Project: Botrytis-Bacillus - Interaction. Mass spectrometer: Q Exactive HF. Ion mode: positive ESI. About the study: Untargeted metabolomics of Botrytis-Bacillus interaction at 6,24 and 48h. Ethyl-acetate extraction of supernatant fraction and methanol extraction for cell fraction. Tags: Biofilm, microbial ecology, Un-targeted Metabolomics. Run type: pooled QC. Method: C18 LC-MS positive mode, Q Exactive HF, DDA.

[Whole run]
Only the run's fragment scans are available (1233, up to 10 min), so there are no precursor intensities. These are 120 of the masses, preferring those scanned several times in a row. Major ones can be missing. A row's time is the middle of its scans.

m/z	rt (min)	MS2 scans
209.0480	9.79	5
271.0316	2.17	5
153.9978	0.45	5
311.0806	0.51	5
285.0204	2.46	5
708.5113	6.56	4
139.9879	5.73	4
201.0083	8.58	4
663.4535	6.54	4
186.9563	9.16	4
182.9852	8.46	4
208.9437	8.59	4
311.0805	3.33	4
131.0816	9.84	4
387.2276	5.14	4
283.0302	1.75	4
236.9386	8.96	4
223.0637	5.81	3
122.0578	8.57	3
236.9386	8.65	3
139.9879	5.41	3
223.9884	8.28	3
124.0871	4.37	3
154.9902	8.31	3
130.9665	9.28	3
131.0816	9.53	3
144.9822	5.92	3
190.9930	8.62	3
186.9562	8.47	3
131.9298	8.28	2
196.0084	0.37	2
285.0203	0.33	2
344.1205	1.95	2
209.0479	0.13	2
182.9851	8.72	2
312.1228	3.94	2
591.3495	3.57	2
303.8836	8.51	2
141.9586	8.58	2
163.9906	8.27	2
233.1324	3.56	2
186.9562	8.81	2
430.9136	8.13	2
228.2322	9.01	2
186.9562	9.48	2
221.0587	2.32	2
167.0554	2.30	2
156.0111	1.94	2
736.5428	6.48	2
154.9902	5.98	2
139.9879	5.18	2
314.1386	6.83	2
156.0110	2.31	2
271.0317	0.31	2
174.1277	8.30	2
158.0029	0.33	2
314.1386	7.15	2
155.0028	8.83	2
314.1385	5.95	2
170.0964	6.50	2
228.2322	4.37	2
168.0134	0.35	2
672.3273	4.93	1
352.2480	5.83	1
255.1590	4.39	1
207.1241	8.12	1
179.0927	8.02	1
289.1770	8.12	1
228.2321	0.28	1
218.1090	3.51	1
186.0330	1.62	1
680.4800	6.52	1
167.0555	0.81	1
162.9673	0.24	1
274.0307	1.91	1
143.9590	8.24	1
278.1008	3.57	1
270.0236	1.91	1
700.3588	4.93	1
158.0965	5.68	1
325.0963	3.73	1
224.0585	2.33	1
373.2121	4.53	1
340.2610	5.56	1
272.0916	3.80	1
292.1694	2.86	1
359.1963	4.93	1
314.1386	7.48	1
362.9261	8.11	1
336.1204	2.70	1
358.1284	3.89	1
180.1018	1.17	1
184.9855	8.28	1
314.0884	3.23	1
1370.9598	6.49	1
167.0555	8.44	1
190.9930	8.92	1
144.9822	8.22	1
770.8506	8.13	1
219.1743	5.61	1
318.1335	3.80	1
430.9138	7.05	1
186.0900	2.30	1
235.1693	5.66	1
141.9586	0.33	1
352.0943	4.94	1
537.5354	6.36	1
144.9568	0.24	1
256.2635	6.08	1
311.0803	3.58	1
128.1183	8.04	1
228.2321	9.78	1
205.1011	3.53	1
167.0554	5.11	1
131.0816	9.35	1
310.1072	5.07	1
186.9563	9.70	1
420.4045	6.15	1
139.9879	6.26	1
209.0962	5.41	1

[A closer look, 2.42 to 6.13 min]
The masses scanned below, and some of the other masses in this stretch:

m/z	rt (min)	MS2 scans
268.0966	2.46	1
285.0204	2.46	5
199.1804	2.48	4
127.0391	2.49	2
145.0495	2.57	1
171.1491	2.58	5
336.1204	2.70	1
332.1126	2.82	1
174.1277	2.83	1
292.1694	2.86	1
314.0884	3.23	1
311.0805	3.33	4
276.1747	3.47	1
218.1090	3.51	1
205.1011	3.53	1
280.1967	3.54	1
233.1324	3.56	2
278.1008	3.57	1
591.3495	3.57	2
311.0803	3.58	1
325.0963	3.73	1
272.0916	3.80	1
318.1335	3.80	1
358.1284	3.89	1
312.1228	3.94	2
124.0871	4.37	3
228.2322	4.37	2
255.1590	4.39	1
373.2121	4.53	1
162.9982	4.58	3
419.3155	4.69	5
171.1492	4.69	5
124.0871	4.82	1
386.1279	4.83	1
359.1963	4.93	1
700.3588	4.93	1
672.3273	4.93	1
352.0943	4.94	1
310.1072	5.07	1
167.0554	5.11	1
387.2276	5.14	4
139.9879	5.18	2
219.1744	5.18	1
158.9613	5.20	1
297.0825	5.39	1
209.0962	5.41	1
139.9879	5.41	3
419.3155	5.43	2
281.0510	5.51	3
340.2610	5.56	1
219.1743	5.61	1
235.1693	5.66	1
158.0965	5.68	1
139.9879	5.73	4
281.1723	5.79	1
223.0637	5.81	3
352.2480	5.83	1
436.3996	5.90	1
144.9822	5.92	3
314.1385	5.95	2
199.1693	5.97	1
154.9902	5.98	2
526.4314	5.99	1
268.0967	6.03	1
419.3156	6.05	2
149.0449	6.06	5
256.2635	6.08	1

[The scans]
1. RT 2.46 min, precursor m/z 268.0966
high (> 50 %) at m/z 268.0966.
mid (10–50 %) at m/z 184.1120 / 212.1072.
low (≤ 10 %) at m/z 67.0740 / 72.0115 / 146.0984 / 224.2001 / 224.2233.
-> Ion formula C16H14NO3+; adduct and structure open. Likely class: Coumarins and derivatives.
Annotated peaks: 184.1120: C13H14N+ | 212.1072: C14H14NO+ | 268.0966: C16H14NO3+ (precursor)

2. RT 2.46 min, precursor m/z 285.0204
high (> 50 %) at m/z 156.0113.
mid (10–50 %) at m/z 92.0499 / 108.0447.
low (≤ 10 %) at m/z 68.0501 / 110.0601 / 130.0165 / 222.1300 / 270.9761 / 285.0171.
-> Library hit: Sulfachloropyridazine; C10H9ClN4O2S; [M+H]+; Nc1ccc(S(=O)(=O)Nc2ccc(Cl)nn2)cc1.
Annotated peaks: 68.0501: C4H6N+ | 92.0499: C6H6N+ (*c1ccc(N)cc1) | 108.0447: C6H6NO+ | 110.0601: C6H8NO+ | 130.0165: C4H5ClN3+ (*Nc1ccc(Cl)nn1) | 156.0113: C6H6NO2S+ (*S(=O)(=O)c1ccc(N)cc1)

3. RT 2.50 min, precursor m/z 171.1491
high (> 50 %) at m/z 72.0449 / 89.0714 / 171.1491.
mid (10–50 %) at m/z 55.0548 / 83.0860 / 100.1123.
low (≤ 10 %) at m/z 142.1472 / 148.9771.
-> C9H19N2O+; most likely C9H18N2O as [M+H]+. No structure assigned.
Possible structures for C9H18N2O [M+H]+ (probability): 3-Cyclohexyl-1,1-dimethylurea, CN(C)C(=O)NC1CCCCC1, p=0.28 | none of these, p=0.72
Annotated peaks: 55.0548: C4H7+ | 72.0449: C3H6NO+ | 83.0860: C6H11+ | 89.0714: C3H9N2O+ | 100.1123: C6H14N+ | 171.1491: C9H19N2O+ (precursor)

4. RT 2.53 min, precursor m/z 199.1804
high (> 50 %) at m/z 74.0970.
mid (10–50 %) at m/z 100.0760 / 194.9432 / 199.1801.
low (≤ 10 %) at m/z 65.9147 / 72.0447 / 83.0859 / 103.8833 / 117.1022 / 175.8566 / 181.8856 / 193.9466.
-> C11H23N2O+; most likely C11H22N2O as [M+H]+. No structure assigned.
Possible structures for C11H22N2O [M+H]+ (probability): 3-cyclohexyl-1,1-diethylurea, CCN(CC)C(=O)NC1CCCCC1, p=0.20 | none of these, p=0.80
Annotated peaks: 72.0447: C3H6NO+ | 74.0970: C4H12N+ | 83.0859: C6H11+ | 100.0760: C5H10NO+ | 199.1801: C11H23N2O+ (precursor)

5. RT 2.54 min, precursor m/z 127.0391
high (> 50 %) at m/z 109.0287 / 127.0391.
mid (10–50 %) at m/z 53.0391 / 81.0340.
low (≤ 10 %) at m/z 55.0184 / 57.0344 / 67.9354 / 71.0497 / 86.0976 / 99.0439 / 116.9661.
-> Ion formula C6H7O3+; adduct and structure open.
Annotated peaks: 53.0391: C4H5+ | 55.0184: C3H3O+ | 71.0497: C4H7O+ | 81.0340: C5H5O+ | 109.0287: C6H5O2+ | 127.0391: C6H7O3+ (precursor)

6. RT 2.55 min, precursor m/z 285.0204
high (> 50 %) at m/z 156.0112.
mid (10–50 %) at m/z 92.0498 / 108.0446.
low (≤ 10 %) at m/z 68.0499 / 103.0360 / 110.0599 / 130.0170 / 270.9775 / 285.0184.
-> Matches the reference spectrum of Sulfachloropyridazine. Formula C10H9ClN4O2S, ion [M+H]+, structure Nc1ccc(S(=O)(=O)Nc2ccc(Cl)nn2)cc1.
Annotated peaks: 68.0499: C4H6N+ | 92.0498: C6H6N+ (*c1ccc(N)cc1) | 108.0446: C6H6NO+ | 110.0599: C6H8NO+ | 130.0170: C4H5ClN3+ (*Nc1ccc(Cl)nn1) | 156.0112: C6H6NO2S+ (*S(=O)(=O)c1ccc(N)cc1) | 285.0184: C10H10ClN4O2S+ (precursor)

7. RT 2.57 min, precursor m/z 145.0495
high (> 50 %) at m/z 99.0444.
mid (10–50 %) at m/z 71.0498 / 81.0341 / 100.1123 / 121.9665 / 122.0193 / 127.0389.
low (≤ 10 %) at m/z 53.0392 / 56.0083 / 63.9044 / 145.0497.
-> Ion formula C6H9O4+; adduct and structure open. May be an in-source fragment.
Annotated peaks: 53.0392: C4H5+ | 71.0498: C4H7O+ | 81.0341: C5H5O+ | 99.0444: C5H7O2+ | 127.0389: C6H7O3+ | 145.0497: C6H9O4+ (precursor)

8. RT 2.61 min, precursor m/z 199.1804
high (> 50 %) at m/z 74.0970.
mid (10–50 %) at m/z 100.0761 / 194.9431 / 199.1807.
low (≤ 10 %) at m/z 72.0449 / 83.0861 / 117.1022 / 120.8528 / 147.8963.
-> C11H23N2O+; most likely C11H22N2O as [M+H]+. No structure assigned. Likely class: Organic carbonic acids and derivatives.
Possible structures for C11H22N2O [M+H]+ (probability): 3-cyclohexyl-1,1-diethylurea, CCN(CC)C(=O)NC1CCCCC1, p=0.20 | none of these, p=0.80
Annotated peaks: 72.0449: C3H6NO+ | 74.0970: C4H12N+ | 83.0861: C6H11+ | 100.0761: C5H10NO+ | 199.1807: C11H23N2O+ (precursor)

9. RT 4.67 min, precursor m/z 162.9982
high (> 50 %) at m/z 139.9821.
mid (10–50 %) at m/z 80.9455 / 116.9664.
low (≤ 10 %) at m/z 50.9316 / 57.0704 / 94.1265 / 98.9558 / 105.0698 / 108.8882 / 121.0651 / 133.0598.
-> Reads as inorganic or metal-containing ion.

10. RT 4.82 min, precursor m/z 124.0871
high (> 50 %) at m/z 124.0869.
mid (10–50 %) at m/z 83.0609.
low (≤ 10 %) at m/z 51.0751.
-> Ion formula C6H10N3+; adduct and structure open. A better scan would help confirm this.
Annotated peaks: 83.0609: C4H7N2+ | 124.0869: C6H10N3+ (precursor)

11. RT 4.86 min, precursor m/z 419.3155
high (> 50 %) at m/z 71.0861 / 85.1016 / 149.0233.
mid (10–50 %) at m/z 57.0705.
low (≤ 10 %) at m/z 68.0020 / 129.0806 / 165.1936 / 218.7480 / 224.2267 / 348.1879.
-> C26H43O4+; most likely C26H42O4 as [M+H]+. No structure assigned. Likely class: Benzene and substituted derivatives.
Annotated peaks: 57.0705: C4H9+ | 71.0861: C5H11+ | 85.1016: C6H13+ | 149.0233: C8H5O3+

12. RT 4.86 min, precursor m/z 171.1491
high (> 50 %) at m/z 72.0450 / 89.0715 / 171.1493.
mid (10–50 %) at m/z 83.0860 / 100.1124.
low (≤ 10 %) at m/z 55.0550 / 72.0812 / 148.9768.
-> C9H19N2O+; most likely C9H18N2O as [M+H]+. No structure assigned.
Possible structures for C9H18N2O [M+H]+ (probability): 3-Cyclohexyl-1,1-dimethylurea, CN(C)C(=O)NC1CCCCC1, p=0.28 | none of these, p=0.72
Annotated peaks: 55.0550: C4H7+ | 72.0450: C3H6NO+ | 83.0860: C6H11+ | 89.0715: C3H9N2O+ | 100.1124: C6H14N+ | 171.1493: C9H19N2O+ (precursor)

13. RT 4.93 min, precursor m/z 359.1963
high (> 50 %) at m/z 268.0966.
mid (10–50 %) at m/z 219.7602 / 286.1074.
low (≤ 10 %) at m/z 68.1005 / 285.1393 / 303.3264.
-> Ion formula probably C20H27N2O4+. A better scan would help confirm this. Some main peaks are unassigned, so the spectrum may be mixed.

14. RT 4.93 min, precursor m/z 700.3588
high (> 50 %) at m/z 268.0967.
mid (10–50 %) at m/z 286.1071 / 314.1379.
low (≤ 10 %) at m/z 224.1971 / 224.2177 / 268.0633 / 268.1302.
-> Candidate ion formulas, none certain: C40H50N3O8+, score 0.12. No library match.

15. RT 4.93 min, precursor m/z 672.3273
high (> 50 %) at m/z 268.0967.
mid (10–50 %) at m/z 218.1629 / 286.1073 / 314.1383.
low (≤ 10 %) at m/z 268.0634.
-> Candidate ion formulas, none certain: C38H46N3O8+, score 0.11. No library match.

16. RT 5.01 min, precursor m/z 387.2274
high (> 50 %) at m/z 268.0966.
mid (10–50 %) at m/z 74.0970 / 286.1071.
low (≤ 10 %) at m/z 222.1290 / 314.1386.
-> By mass alone: 74.0970 C4H12N+. Candidate ion formulas, none certain: C22H31N2O4+, score 0.12. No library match.

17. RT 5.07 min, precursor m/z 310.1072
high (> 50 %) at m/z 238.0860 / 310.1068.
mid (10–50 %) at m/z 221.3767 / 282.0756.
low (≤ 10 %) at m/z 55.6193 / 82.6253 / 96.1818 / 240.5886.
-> Ion formula C18H16NO4+; adduct and structure open.
Possible structures for C18H15NO4 [M+H]+ (probability): ethyl 4-(1,3-dioxo-4H-isoquinolin-2-yl)benzoate, CCOC(=O)c1ccc(N2C(=O)Cc3ccccc3C2=O)cc1, p=0.08 | ethyl 2-(4-hydroxyphenyl)-4-oxoquinoline-1-carboxylate, CCOC(=O)n1c(-c2ccc(O)cc2)cc(=O)c2ccccc21, p=0.03 | ethyl N-(2-oxo-3-phenylchromen-7-yl)carbamate, CCOC(=O)Nc1ccc2cc(-c3ccccc3)c(=O)oc2c1, p=0.03 | none of these, p=0.86
Annotated peaks: 238.0860: C15H12NO2+ | 282.0756: C16H12NO4+ | 310.1068: C18H16NO4+ (precursor)

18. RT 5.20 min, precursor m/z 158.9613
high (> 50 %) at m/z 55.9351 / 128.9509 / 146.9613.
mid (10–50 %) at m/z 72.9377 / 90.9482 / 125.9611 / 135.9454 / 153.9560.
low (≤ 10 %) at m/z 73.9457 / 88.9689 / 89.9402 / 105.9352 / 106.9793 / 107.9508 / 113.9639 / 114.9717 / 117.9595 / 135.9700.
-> Reads as salt cluster ion.

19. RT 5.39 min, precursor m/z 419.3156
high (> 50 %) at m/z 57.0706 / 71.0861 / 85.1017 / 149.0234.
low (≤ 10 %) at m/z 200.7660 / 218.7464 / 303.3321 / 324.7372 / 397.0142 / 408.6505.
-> C26H43O4+; most likely C26H42O4 as [M+H]+. No structure assigned.
Annotated peaks: 57.0706: C4H9+ | 71.0861: C5H11+ | 85.1017: C6H13+ | 149.0234: C8H5O3+

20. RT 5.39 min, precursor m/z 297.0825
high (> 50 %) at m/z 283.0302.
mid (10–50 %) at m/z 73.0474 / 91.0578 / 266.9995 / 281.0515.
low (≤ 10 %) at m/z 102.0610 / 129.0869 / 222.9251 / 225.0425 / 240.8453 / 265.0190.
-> Reads as iron adduct ion (FeC10H25O4S+).

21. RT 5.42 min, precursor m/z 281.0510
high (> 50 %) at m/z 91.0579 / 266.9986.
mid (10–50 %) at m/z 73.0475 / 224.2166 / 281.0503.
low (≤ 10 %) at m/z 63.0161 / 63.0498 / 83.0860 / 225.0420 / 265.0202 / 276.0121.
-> Reads as siloxane background ion.

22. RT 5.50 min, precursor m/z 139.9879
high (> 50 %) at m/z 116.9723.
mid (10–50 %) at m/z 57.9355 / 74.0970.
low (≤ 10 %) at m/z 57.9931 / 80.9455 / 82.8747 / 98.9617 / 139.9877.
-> Reads as inorganic or metal-containing ion. A better scan would help confirm this.

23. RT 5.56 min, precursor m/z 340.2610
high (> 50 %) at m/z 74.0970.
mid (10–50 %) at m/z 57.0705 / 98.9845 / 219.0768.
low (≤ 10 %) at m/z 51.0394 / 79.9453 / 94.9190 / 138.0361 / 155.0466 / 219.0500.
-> By mass alone: 74.0970 C4H12N+, 57.0705 C4H9+. No formula scored well. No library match.

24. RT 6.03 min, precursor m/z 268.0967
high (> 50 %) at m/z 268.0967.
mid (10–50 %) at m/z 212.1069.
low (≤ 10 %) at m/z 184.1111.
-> Ion formula C16H14NO3+; adduct and structure open. May be an in-source fragment.
Annotated peaks: 212.1069: C14H14NO+ | 268.0967: C16H14NO3+ (precursor)

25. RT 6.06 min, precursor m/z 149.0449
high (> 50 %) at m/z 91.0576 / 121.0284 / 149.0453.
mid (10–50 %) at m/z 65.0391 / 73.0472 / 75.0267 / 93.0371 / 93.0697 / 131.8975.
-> No formula scored well. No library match.

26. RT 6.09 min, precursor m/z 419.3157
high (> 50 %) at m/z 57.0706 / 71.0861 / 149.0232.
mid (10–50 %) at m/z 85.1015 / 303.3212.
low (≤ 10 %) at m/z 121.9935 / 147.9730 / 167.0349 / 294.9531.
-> C26H43O4+; most likely C26H42O4 as [M+H]+. No structure assigned.
Annotated peaks: 57.0706: C4H9+ | 71.0861: C5H11+ | 85.1015: C6H13+ | 149.0232: C8H5O3+ | 167.0349: C8H7O4+

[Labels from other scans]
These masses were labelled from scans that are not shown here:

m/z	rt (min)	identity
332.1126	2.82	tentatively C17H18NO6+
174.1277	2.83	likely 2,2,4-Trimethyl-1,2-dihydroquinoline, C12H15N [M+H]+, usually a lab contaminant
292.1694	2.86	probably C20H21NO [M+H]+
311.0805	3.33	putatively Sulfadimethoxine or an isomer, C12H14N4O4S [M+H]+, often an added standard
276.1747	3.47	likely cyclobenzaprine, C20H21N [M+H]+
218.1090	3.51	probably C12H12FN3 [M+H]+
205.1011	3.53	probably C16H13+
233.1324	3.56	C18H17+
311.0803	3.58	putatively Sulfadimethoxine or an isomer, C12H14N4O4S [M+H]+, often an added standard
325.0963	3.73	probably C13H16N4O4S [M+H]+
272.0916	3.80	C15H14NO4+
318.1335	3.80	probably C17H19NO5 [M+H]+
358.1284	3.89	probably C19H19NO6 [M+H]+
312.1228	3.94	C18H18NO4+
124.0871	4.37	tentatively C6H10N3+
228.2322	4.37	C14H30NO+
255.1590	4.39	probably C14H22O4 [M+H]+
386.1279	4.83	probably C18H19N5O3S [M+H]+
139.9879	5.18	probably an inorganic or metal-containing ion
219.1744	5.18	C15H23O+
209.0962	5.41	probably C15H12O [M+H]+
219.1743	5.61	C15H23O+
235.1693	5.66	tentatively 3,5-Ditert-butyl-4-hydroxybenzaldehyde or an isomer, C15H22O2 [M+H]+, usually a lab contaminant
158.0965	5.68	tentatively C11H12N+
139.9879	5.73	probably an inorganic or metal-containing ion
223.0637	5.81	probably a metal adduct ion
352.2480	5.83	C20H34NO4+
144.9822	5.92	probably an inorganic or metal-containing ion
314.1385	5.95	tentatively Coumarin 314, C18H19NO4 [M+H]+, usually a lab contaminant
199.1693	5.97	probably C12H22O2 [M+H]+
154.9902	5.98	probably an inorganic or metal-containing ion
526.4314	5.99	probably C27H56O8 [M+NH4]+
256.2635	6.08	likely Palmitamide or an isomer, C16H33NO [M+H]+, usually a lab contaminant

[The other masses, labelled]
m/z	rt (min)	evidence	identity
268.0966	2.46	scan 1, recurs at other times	C16H14NO3+ (perhaps background, or a peak's tail)
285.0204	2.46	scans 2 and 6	putatively Sulfachloropyridazine, C10H9ClN4O2S [M+H]+, often an added standard
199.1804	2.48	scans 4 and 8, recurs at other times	probably C11H22N2O [M+H]+ (perhaps background, or a peak's tail)
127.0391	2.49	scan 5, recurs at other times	C6H7O3+ (perhaps background, or a peak's tail)
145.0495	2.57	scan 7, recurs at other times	C6H9O4+ (perhaps background, or a peak's tail)
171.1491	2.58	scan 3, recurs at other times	probably C9H18N2O [M+H]+ (perhaps background, or a peak's tail)
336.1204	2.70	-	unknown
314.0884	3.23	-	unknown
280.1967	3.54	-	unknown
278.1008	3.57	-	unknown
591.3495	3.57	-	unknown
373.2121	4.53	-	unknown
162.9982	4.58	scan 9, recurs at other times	probably an inorganic or metal-containing ion (perhaps background, or a peak's tail)
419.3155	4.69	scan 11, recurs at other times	probably C26H42O4 [M+H]+ (perhaps background, or a peak's tail)
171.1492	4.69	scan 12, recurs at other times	probably C9H18N2O [M+H]+ (perhaps background, or a peak's tail)
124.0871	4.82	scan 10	probably C6H10N3+
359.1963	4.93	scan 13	tentatively C20H27N2O4+ (the spectrum may be mixed)
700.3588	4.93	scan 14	unknown
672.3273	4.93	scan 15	unknown
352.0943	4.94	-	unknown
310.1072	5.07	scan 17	C18H16NO4+
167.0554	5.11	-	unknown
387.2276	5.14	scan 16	unknown
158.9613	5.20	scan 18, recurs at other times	probably a salt cluster ion (perhaps background, or a peak's tail)
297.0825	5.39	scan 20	probably an iron adduct ion
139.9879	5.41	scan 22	probably an inorganic or metal-containing ion
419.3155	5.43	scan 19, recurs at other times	probably C26H42O4 [M+H]+ (perhaps background, or a peak's tail)
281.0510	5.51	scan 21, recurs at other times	probably a siloxane background ion (perhaps background, or a peak's tail)
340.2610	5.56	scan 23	unknown
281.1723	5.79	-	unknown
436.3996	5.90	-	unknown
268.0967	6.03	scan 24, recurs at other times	C16H14NO3+ (perhaps background, or a peak's tail)
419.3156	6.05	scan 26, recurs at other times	probably C26H42O4 [M+H]+ (perhaps background, or a peak's tail)
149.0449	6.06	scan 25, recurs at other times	unknown (perhaps background, or a peak's tail)